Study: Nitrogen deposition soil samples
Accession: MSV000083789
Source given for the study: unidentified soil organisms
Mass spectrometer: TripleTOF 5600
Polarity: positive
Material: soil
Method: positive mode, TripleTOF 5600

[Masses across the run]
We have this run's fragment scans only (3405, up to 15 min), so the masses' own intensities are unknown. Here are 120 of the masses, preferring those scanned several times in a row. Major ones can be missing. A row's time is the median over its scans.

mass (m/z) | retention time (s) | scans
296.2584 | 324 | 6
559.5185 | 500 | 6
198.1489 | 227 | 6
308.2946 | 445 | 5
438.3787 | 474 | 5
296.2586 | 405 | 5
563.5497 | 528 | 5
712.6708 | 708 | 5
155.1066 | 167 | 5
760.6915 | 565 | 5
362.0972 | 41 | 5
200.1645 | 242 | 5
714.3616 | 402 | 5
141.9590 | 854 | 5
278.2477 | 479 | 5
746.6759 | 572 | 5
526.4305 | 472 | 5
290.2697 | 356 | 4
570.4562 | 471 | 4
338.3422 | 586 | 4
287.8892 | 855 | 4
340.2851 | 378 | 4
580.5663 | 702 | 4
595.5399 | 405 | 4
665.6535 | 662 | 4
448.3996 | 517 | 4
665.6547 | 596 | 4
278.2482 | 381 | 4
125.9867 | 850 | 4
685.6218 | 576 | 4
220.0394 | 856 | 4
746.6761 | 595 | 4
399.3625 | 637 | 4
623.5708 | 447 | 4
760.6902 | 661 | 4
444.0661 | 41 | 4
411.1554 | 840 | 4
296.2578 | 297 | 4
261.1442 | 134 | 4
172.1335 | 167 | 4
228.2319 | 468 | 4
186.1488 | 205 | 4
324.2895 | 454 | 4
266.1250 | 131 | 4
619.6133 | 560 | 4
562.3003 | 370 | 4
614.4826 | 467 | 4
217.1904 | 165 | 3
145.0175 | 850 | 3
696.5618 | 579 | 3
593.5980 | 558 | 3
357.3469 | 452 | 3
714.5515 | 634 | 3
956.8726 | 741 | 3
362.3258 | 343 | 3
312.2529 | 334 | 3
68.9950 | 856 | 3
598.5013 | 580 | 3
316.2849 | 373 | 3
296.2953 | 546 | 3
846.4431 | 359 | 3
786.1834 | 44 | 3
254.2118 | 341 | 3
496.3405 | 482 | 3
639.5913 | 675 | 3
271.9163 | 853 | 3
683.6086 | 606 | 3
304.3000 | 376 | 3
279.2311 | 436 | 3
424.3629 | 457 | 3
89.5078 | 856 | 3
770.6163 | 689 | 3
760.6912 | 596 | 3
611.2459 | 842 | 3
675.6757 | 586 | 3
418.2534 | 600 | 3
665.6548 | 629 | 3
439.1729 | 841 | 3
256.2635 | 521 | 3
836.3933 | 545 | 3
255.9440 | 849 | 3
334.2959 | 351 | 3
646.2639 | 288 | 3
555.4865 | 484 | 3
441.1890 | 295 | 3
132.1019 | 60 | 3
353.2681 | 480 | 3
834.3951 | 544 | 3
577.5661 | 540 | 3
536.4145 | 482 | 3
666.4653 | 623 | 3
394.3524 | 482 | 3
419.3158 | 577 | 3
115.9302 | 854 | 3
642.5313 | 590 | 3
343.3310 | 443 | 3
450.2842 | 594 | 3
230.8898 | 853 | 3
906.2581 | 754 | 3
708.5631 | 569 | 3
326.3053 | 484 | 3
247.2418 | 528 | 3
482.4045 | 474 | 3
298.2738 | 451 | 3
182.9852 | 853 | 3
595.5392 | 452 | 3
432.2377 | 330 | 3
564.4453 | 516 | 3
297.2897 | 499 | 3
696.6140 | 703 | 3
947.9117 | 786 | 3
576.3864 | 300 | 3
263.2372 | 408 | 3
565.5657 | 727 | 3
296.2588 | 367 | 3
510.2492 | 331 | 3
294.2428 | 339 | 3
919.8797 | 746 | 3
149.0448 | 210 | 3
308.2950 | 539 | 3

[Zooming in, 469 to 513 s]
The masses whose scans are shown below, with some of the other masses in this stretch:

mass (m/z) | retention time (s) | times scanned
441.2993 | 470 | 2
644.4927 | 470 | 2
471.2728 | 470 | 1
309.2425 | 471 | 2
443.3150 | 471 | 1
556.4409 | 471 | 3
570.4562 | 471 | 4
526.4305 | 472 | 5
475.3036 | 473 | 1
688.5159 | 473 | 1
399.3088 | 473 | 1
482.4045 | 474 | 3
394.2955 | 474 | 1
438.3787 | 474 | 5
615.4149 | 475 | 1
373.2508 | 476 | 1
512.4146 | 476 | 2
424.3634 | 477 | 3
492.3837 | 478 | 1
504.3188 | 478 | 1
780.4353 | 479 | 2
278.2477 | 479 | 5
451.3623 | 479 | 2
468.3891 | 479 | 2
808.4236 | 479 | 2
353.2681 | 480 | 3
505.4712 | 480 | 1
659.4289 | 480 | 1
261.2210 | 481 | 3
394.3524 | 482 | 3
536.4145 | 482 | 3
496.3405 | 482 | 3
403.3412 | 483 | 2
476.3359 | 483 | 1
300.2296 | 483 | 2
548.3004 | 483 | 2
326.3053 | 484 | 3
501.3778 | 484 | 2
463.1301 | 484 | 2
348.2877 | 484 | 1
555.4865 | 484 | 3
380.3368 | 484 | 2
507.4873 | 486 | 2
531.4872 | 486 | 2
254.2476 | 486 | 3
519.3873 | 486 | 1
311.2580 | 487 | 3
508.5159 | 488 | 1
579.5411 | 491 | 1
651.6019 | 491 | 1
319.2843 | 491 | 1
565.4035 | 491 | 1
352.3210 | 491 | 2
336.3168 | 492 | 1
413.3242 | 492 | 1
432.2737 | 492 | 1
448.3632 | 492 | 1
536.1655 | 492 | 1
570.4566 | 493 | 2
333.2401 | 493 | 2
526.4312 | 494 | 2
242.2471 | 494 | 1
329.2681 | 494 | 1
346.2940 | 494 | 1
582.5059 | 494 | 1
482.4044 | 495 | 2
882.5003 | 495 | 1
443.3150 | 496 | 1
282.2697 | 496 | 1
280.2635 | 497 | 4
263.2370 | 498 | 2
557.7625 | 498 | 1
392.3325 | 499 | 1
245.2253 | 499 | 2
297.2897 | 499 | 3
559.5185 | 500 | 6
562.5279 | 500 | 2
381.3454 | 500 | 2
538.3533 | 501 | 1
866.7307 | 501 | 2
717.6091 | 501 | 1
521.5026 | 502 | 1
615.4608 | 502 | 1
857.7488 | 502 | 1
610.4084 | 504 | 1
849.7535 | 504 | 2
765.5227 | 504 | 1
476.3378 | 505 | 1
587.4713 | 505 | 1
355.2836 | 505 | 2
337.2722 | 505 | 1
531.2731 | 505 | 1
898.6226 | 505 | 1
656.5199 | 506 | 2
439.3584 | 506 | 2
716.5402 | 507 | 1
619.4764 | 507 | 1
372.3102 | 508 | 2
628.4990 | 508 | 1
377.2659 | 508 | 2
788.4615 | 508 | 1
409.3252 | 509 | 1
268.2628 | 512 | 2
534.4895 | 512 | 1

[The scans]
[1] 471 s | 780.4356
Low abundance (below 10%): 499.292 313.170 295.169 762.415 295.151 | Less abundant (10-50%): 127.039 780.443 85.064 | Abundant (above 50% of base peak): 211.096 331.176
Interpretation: Likely formula C37H62O16 ([M+NH4]+, ion C37H66NO16+). Estimated probability 0.98.
Candidates for C37H62O16 [M+NH4]+, with the chance of each: CC(C)CC(=O)OC1C(CO)OC(OC2(CO)OC(CO)C(OC(=O)CC(C)C)C2OC(=O)CC(C)C)C(OC(=O)CC(C)C)C1OC(=O)CC(C)C 28%; CC(C)CC(=O)OCC1OC(COC(=O)CC(C)C)(OC2OC(CO)C(OC(=O)CC(C)C)C(OC(=O)CC(C)C)C2OC(=O)CC(C)C)C(O)C1O 9%; CC(C)CC(=O)OCC1OC(CO)(OC2OC(CO)C(OC(=O)CC(C)C)C(O)C2OC(=O)CC(C)C)C(OC(=O)CC(C)C)C1OC(=O)CC(C)C 5%; CC(C)CC(=O)OCC1OC(OC2(CO)OC(COC(=O)CC(C)C)C(OC(=O)CC(C)C)C2OC(=O)CC(C)C)C(OC(=O)CC(C)C)C(O)C1O 4%; none of these 54%
Assigned peaks: 85.064: C5H9O+; 127.039: C6H7O3+; 211.096: C11H15O4+; 295.151: C23H19+; 295.169: C20H23O2+; 331.176: C16H27O7+; 499.292: C26H43O9+; 780.443: C37H66NO16+ (precursor)

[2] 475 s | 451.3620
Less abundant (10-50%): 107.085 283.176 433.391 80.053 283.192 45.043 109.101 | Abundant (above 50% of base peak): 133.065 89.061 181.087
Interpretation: Ion formula C24H51O7+; adduct and structure open. Another ion of the same compound would help confirm this. Estimated probability 0.97.
Assigned peaks: 107.085: C8H11+; 109.101: C8H13+; 133.065: C9H9O+; 181.087: C10H13O3+; 283.176: C12H27O7+

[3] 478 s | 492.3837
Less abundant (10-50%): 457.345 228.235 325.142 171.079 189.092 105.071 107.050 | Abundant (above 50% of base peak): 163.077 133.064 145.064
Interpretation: Precursor loses H2O + NH3 to 457.345. Candidate ion formulas, none certain: C33H50NO2+, score 0.69. Under C33H50NO2+: fragments: 457.345 C33H45O+, 189.092 C12H13O2+, 171.079 C12H11O+, 163.077 C10H11O2+, 145.064 C10H9O+, 133.064 C9H9O+, 107.050 C7H7O+, 105.071 C8H9+. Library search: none.

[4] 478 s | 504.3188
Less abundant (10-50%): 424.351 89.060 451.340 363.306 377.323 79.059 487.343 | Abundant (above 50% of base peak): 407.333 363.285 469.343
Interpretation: Precursor loses HPO3 to 424.351. Fragments with one fitting formula: 89.060 C4H9O2+. Possible markers: 89.060 (polyethylene glycol unit). No formula scored well. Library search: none.

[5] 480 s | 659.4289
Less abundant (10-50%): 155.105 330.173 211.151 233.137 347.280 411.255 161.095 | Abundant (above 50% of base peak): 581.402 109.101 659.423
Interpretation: Ion formula C42H59O6+; adduct and structure open. Estimated probability 0.92.
Candidates for C42H58O6 [M+H]+, with the chance of each: Fucoxanthin, CC(=O)OC1CC(C)(C)C(=C=CC(C)=CC=CC(C)=CC=CC=C(C)C=CC=C(C)C(=O)CC23OC2(C)CC(O)CC3(C)C)C(C)(O)C1 35%; CC(=O)OC1CC(C)(C)C(=C=CC(C)=CC=CC(C)=CC=CC=C(C)C=CC=C(C)C(=O)C=C2C(C)(C)CC(O)CC2(C)O)C(C)(O)C1 4%; CC(=O)OC1CC(O)C(=C=C(C)C(C)=CC=CC(C)=CC=CC=C(C)C=CC=C(C)C(=O)CC23OC2(C)CC(O)CC3(C)C)C(C)(C)C1 3%; none of these 58%
Assigned peaks: 109.101: C8H13+; 155.105: C9H15O2+; 161.095: C11H13O+; 233.137: C11H21O5+; 347.280: C19H39O5+; 411.255: C26H35O4+; 581.402: C40H53O3+ (C2H6O3 lost); 659.423: C42H59O6+ (precursor)

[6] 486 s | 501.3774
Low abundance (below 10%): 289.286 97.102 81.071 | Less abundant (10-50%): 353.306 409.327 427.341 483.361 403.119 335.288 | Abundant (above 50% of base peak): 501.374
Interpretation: Ion formula C28H53O7+; adduct and structure open. Another ion of the same compound would help confirm this. Estimated probability 0.95.
Assigned peaks: 81.071: C6H9+; 97.102: C7H13+; 353.306: C22H41O3+; 409.327: C25H45O4+ (C3H8O3 lost); 427.341: C25H47O5+ (C3H6O2 lost); 501.374: C28H53O7+ (precursor)

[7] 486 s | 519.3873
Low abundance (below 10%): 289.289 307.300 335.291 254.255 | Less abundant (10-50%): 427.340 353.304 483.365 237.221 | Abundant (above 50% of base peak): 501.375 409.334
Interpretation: Likely formula C28H54O8 ([M+H]+, ion C28H55O8+). Estimated probability 0.96.
Candidates for C28H54O8 [M+H]+, with the chance of each: O=C(CCCCCCCCCCCCCCCCCCCCC(=O)OCC(O)CO)OCC(O)CO (in silico) 10%; CC(C)CCCCCCCCCCCCCCCC(CC(=O)OCC(O)CO)C(=O)OCC(O)CO 3%; none of these 87%
Assigned peaks: 237.221: C16H29O+; 307.300: C21H39O+; 353.304: C22H41O3+; 409.334: C25H45O4+; 427.340: C25H47O5+ (C3H8O3 lost); 483.365: C28H51O6+ (2 H2O lost); 501.375: C28H53O7+ (H2O lost)

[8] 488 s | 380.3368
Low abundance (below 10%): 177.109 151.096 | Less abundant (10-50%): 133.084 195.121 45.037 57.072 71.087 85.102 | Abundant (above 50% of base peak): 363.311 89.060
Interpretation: Tentatively 3,6,9,12-Tetraoxatetracosan-1-ol, CCCCCCCCCCCCOCCOCCOCCOCCO or a related isomer (C20H42O5, [M+NH4]+). A better scan would help confirm this. Estimated probability 0.59.
Assigned peaks: 85.102: C6H13+; 151.096: C6H15O4+; 363.311: C20H43O5+ (NH3 lost)

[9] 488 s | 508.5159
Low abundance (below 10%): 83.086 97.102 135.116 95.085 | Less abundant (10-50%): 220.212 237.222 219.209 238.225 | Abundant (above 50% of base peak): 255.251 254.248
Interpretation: Fragments with one fitting formula: 97.102 C7H13+, 83.086 C6H11+. No formula scored well. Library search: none.

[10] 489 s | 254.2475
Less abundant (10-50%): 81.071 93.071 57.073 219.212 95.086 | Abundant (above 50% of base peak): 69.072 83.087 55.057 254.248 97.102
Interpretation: Ion formula C16H32NO+; adduct and structure open. Estimated probability 1.00.
Assigned peaks: 81.071: C6H9+; 83.087: C6H11+; 93.071: C7H9+; 95.086: C7H11+; 97.102: C7H13+; 219.212: C16H27+ (H2O + NH3 lost); 254.248: C16H32NO+ (precursor)

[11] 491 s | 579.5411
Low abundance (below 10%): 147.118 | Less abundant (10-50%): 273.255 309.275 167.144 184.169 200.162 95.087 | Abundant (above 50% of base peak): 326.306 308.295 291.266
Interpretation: Candidate ion formulas, none certain: C36H71N2O3+, score 0.10. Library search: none.

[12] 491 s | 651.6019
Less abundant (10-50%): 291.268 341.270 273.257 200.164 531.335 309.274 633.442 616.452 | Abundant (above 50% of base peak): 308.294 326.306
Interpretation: Ion formula probably C40H79N2O4+. Estimated probability 0.84.
Assigned peaks: 200.164: C11H22NO2+; 273.257: C20H33+; 291.268: C20H35O+; 308.294: C20H38NO+; 326.306: C20H40NO2+; 341.270: C20H37O4+

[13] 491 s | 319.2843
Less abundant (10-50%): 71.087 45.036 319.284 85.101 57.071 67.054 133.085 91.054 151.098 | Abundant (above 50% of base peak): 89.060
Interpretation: [M+H]+ of C18H38O4; probably Triethylene Glycol Monododecyl Ether, CCCCCCCCCCCCOCCOCCOCCO or a near isomer. Estimated probability 0.77. Likely class: Organooxygen compounds.
Assigned peaks: 67.054: C5H7+; 85.101: C6H13+; 91.054: C7H7+; 319.284: C18H39O4+ (precursor)

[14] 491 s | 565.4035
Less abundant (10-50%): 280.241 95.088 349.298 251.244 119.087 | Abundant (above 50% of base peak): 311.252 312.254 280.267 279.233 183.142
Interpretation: No formula scored well. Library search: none.

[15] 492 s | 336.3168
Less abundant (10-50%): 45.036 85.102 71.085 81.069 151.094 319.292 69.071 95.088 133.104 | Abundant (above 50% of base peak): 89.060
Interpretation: Precursor loses NH3 to 319.292. Fragments with one fitting formula: 89.060 C4H9O2+, 85.102 C6H13+, 71.085 C5H11+, 69.071 C5H9+. Possible markers: 89.060 (polyethylene glycol unit). No formula scored well. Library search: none.

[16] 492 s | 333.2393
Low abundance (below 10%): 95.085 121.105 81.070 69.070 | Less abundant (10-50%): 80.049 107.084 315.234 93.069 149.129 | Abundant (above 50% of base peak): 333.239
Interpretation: Ion formula C19H34NaO3+; adduct and structure open. Another ion of the same compound would help confirm this. Estimated probability 0.98.
Assigned peaks: 69.070: C5H9+; 81.070: C6H9+; 93.069: C7H9+; 95.085: C7H11+; 333.239: C19H34NaO3+ (precursor)

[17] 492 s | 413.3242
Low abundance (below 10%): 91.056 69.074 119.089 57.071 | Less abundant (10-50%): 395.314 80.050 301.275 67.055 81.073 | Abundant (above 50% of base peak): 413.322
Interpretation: Precursor loses H2O to 395.314. Fragments with one fitting formula: 80.050 C5H6N+, 67.055 C5H7+, 57.071 C4H9+. No formula scored well. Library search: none.

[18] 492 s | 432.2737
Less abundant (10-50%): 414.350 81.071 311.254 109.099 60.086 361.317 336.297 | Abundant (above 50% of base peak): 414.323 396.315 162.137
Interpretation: Ion formula probably C25H38NO5+. Another ion of the same compound would help confirm this. Much of the strong signal is not assigned to this ion.

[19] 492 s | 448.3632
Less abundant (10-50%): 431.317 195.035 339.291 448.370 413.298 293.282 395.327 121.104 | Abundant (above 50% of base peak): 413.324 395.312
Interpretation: Tentatively Sorbitan stearate, CCCCCCCCCCCCCCCCCC(=O)OCC(O)C1OCC(O)C1O or a related isomer (C24H46O6, [M+NH4]+). A better scan would help confirm this. Estimated probability 0.57.
Assigned peaks: 339.291: C21H39O3+; 395.312: C24H43O4+ (2 H2O + NH3 lost); 413.324: C24H45O5+ (H2O + NH3 lost)

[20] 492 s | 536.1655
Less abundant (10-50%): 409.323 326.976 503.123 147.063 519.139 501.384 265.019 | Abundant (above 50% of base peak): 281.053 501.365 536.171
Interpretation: Precursor loses NH3 to 519.139. No formula scored well. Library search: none.

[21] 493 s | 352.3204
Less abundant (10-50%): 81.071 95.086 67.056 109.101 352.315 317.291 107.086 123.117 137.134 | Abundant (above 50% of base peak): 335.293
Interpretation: Likely formula C22H38O2 ([M+NH4]+, ion C22H42NO2+). Estimated probability 0.89.
Assigned peaks: 81.071: C6H9+; 95.086: C7H11+; 107.086: C8H11+; 109.101: C8H13+; 123.117: C9H15+; 335.293: C22H39O2+ (NH3 lost)

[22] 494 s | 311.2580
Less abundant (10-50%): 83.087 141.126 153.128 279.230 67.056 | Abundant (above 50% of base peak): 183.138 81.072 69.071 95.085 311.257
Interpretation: Ion formula C19H35O3+; adduct and structure open. Estimated probability 1.00.
Assigned peaks: 83.087: C6H11+; 95.085: C7H11+; 141.126: C9H17O+; 153.128: C10H17O+; 183.138: C11H19O2+; 279.230: C18H31O2+ (CH4O lost); 311.257: C19H35O3+ (precursor)

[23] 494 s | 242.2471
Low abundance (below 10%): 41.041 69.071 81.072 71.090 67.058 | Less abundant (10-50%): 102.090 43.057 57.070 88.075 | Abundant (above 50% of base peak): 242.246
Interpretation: Ion formula C15H32NO+; adduct and structure open. A better scan would help confirm this.

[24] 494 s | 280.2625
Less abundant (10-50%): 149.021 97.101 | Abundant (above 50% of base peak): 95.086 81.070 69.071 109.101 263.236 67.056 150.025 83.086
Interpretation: Ion formula C18H34NO+; adduct and structure open. Estimated probability 1.00. Likely class: Fatty Acyls.
Assigned peaks: 69.071: C5H9+; 81.070: C6H9+; 83.086: C6H11+; 95.086: C7H11+; 97.101: C7H13+; 109.101: C8H13+; 263.236: C18H31O+ (NH3 lost)

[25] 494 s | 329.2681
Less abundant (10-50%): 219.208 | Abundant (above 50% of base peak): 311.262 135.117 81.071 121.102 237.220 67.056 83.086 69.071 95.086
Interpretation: Ion formula C19H37O4+; adduct and structure open. Estimated probability 1.00.
Assigned peaks: 81.071: C6H9+; 83.086: C6H11+; 95.086: C7H11+; 121.102: C9H13+; 135.117: C10H15+; 237.220: C16H29O+ (C3H8O3 lost)

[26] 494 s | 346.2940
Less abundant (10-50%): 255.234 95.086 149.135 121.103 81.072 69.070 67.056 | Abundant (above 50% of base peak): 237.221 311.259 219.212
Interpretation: Likely formula C19H36O4 ([M+NH4]+, ion C19H40NO4+). Estimated probability 0.94.
Assigned peaks: 69.070: C5H9+; 95.086: C7H11+; 219.212: C16H27+; 237.221: C16H29O+; 311.259: C19H35O3+ (H2O + NH3 lost)

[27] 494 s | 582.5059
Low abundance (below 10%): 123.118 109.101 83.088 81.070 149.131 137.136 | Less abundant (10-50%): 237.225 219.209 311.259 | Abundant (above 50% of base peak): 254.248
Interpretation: Ion formula probably C35H68NO5+. A better scan would help confirm this. Estimated probability 0.69.
Assigned peaks: 109.101: C8H13+; 123.118: C9H15+; 219.209: C16H27+; 254.248: C16H32NO+; 311.259: C19H35O3+

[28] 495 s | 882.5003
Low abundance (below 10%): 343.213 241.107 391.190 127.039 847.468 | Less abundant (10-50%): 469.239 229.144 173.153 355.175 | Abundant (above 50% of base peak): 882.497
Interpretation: Ion formula probably C42H76NO18+. Estimated probability 0.67.
Assigned peaks: 127.039: C6H7O3+; 173.153: C10H21O2+; 229.144: C12H21O4+; 241.107: C12H17O5+; 343.213: C18H31O6+; 355.175: C18H27O7+; 391.190: C25H27O4+; 847.468: C42H71O17+ (H2O + NH3 lost); 882.497: C42H76NO18+ (precursor)

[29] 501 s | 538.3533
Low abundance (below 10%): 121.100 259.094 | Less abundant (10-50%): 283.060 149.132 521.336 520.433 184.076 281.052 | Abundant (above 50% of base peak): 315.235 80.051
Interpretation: Fragments with one fitting formula: 149.132 C11H17+. No formula scored well. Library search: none.

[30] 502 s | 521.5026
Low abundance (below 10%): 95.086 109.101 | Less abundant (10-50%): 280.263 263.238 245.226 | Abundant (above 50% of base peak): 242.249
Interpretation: Candidate ion formulas, none certain: C33H65N2O2+, score 0.38. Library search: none.

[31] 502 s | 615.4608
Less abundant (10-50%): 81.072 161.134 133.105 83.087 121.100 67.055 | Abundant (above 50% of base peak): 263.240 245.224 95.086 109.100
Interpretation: Fragments with one fitting formula: 95.086 C7H11+, 83.087 C6H11+, 67.055 C5H7+. No formula scored well. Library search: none.

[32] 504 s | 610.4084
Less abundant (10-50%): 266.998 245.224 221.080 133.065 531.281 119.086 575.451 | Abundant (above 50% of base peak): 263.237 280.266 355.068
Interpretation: Fragments with one fitting formula: 119.086 C9H11+. No formula scored well. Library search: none.

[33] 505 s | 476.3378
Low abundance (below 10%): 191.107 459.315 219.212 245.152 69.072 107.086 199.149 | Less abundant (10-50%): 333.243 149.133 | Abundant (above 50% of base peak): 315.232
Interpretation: Tentatively Chaxine B, CC(C)C(C)C=CC(C)C1CCC2C(=CC(=O)OC3(C)CCC(O)CC3=O)C(=O)CCC21C or a related isomer (C28H42O5, [M+NH4]+). Estimated probability 0.51. Likely class: Prenol lipids.
Candidates for C28H42O5 [M+NH4]+, with the chance of each: Chaxine B, CC(C)C(C)C=CC(C)C1CCC2C(=CC(=O)OC3(C)CCC(O)CC3=O)C(=O)CCC21C 41%; CC(C)C(C)C=CC(C)C1CCC2C(=CC(=O)OC3CCC(C)(O)C(=O)C3)C(=O)CCC21C 6%; none of these 53%
Assigned peaks: 107.086: C8H11+; 149.133: C11H17+; 191.107: C12H15O2+; 199.149: C15H19+; 219.212: C16H27+; 245.152: C16H21O2+; 315.232: C21H31O2+; 333.243: C21H33O3+

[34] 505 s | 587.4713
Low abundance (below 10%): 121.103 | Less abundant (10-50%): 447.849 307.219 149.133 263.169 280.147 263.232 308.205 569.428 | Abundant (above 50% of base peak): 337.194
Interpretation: Fragments with one fitting formula: 149.133 C11H17+. No formula scored well. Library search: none.

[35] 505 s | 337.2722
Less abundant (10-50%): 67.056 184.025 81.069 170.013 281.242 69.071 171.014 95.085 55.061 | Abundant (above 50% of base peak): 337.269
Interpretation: Ion formula probably C21H37O3+. Another ion of the same compound would help confirm this.

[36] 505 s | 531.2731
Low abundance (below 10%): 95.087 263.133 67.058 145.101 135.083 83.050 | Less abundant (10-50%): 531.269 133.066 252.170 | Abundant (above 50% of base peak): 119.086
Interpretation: Fragments with one fitting formula: 119.086 C9H11+, 95.087 C7H11+. No formula scored well. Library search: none.

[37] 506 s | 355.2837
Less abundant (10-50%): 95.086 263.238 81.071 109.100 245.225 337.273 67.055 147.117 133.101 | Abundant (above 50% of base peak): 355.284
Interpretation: Ion formula C21H39O4+; adduct and structure open. Estimated probability 1.00.
Assigned peaks: 67.055: C5H7+; 81.071: C6H9+; 95.086: C7H11+; 109.100: C8H13+; 133.101: C10H13+; 147.117: C11H15+; 245.225: C18H29+; 263.238: C18H31O+ (C3H8O3 lost); 337.273: C21H37O3+ (H2O lost); 355.284: C21H39O4+ (precursor)

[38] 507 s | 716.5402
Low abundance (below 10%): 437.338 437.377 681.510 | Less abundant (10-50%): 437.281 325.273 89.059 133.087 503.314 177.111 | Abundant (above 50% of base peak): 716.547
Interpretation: Fragments with one fitting formula: 89.059 C4H9O2+. Possible markers: 89.059 (polyethylene glycol unit). No formula scored well. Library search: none.

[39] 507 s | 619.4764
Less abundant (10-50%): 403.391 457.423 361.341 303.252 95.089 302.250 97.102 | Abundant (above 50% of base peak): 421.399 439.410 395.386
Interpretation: Ion formula probably C34H67O9+.

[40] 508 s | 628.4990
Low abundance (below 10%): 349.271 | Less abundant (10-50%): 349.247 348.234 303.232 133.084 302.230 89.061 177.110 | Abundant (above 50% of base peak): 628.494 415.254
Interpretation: Ion formula probably C32H70NO10+. A better scan would help confirm this. Estimated probability 0.73.
Assigned peaks: 89.061: C4H9O2+; 302.230: C16H32NO4+; 303.232: C20H31O2+; 415.254: C18H39O10+; 628.494: C32H70NO10+ (precursor)

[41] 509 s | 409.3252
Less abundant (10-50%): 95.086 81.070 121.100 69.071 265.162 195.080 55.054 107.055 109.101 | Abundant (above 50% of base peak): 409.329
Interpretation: Fragments with one fitting formula: 109.101 C8H13+, 95.086 C7H11+, 81.070 C6H9+, 69.071 C5H9+, 55.054 C4H7+. No formula scored well. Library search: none.

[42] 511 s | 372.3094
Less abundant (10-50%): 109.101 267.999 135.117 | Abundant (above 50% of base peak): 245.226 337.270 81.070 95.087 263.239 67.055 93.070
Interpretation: Lipid MG 18:2 (C21H38O4, [M+NH4]+); chains and positions are not fixed. Estimated probability 0.97.
Assigned peaks: 67.055: C5H7+; 81.070: C6H9+; 93.070: C7H9+; 109.101: C8H13+; 135.117: C10H15+; 245.226: C18H29+; 263.239: C18H31O+

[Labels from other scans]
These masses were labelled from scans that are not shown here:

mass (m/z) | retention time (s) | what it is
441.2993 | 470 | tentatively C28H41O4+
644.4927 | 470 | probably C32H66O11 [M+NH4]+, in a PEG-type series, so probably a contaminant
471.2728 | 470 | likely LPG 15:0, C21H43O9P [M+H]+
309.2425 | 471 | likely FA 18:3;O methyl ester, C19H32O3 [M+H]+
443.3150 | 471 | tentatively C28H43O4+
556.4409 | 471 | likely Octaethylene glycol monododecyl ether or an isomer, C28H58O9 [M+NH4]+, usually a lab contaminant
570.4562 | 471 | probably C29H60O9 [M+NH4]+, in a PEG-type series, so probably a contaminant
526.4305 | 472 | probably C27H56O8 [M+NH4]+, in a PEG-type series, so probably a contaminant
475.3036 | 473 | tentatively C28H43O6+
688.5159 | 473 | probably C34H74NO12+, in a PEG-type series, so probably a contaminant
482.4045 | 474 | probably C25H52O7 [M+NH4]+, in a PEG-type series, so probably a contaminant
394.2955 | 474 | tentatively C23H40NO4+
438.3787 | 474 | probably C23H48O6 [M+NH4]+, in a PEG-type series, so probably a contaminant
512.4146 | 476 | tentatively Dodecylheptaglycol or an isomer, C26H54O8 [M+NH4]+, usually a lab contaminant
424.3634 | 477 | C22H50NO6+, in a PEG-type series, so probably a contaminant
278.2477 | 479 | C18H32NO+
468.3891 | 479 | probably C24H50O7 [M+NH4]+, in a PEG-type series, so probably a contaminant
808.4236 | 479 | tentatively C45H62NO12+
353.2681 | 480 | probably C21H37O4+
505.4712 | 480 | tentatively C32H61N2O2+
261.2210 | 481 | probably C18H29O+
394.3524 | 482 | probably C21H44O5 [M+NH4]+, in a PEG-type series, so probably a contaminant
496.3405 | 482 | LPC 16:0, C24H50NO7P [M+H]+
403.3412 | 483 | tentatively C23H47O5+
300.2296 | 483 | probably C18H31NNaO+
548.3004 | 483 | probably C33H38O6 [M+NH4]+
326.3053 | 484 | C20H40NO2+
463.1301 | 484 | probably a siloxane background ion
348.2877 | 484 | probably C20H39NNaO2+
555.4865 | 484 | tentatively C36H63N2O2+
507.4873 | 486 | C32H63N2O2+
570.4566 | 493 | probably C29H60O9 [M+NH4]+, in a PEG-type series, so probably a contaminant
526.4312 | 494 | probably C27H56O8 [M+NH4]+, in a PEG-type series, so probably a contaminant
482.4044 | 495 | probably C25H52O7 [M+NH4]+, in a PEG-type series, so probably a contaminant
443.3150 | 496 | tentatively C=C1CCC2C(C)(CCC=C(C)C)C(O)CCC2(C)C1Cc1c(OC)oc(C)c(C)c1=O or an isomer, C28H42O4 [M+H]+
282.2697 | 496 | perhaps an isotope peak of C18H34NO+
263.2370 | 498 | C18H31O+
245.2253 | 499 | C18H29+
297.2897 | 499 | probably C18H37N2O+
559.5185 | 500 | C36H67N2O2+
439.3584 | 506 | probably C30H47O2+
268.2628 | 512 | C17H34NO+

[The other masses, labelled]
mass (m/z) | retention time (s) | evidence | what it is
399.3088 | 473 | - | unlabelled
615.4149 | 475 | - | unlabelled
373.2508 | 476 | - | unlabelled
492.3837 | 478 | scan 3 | unlabelled
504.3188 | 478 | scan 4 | unlabelled
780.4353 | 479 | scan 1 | probably C37H62O16 [M+NH4]+
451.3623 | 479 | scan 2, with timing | probably [M+H]+ of the molecule that gives 468.3891 (C24H50O7), in a PEG-type series, so probably a contaminant
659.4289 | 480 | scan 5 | C42H59O6+
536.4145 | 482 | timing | probably [M+NH4]+ of the molecule that gives 519.3873 (C28H54O8)
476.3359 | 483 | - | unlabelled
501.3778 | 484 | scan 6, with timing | probably [M+H-H2O]+ of the molecule that gives 519.3873 (C28H54O8)
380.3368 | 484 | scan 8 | tentatively 3,6,9,12-Tetraoxatetracosan-1-ol or an isomer, C20H42O5 [M+NH4]+, usually a lab contaminant
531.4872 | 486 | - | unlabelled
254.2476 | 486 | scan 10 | C16H32NO+
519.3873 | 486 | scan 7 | probably C28H54O8 [M+H]+
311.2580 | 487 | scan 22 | C19H35O3+
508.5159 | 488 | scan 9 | unlabelled
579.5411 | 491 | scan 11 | unlabelled
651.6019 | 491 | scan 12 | tentatively C40H79N2O4+
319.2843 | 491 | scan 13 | likely Triethylene Glycol Monododecyl Ether or an isomer, C18H38O4 [M+H]+, usually a lab contaminant
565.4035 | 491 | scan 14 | unlabelled
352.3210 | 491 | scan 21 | probably C22H38O2 [M+NH4]+
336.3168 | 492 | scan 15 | unlabelled
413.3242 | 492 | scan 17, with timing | probably [M+H-H2O]+ of the molecule that gives 448.3632 (tentatively Sorbitan stearate or an isomer), usually a lab contaminant
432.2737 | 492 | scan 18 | tentatively C25H38NO5+ (the spectrum may be mixed)
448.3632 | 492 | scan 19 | tentatively Sorbitan stearate or an isomer, C24H46O6 [M+NH4]+, usually a lab contaminant
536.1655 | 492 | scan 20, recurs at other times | unlabelled (perhaps background, or a peak's tail)
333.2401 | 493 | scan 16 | probably C19H34NaO3+
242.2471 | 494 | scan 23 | probably C15H32NO+
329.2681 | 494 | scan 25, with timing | probably [M+H]+ of the molecule that gives 346.2940 (C19H36O4)
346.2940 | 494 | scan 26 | probably C19H36O4 [M+NH4]+
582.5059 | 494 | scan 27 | tentatively C35H68NO5+
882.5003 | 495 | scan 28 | tentatively C42H76NO18+
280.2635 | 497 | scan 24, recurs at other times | C18H34NO+ (perhaps background, or a peak's tail)
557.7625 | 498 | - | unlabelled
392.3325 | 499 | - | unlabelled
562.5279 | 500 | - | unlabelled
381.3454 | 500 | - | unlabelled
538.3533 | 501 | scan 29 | unlabelled
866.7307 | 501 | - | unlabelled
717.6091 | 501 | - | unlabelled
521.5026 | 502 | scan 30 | unlabelled
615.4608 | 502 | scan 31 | unlabelled
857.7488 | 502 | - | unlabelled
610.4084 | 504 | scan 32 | unlabelled
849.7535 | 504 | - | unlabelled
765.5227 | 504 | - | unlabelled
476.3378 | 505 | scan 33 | tentatively Chaxine B or an isomer, C28H42O5 [M+NH4]+
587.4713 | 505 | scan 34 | unlabelled
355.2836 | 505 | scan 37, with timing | probably [M+H]+ of the molecule that gives 372.3102 (MG 18:2)
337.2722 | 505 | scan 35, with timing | probably [M+H-H2O]+ of the molecule that gives 372.3102 (MG 18:2)
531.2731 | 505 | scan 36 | unlabelled
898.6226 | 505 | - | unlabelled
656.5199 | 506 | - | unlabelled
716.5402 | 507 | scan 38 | unlabelled
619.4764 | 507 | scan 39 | tentatively C34H67O9+
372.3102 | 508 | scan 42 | MG 18:2, C21H38O4 [M+NH4]+
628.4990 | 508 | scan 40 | tentatively C32H70NO10+, in a PEG-type series, so probably a contaminant
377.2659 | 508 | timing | probably [M+Na]+ of the molecule that gives 372.3102 (MG 18:2)
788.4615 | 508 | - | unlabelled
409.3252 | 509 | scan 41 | unlabelled
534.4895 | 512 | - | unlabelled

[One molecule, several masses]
- At 479 s, 2 masses probably come from one molecule, C24H50O7, in a PEG-type series, so probably a contaminant: 468.3891 [M+NH4]+ and 451.3623 [M+H]+.
- At 486 s, 3 masses probably come from one molecule, C28H54O8: 519.3873 [M+H]+, 536.4145 [M+NH4]+ and 501.3778 [M+H-H2O]+.
- At 492 s, 2 masses probably come from one molecule, tentatively Sorbitan stearate or an isomer (C24H46O6), usually a lab contaminant: 448.3632 [M+NH4]+ and 413.3242 [M+H-H2O]+.
- At 494 s, 2 masses probably come from one molecule, C19H36O4: 346.2940 [M+NH4]+ and 329.2681 [M+H]+.
- At 508 s, 4 masses probably come from one molecule, MG 18:2 (C21H38O4): 372.3102 [M+NH4]+, 355.2836 [M+H]+, 377.2659 [M+Na]+ and 337.2722 [M+H-H2O]+.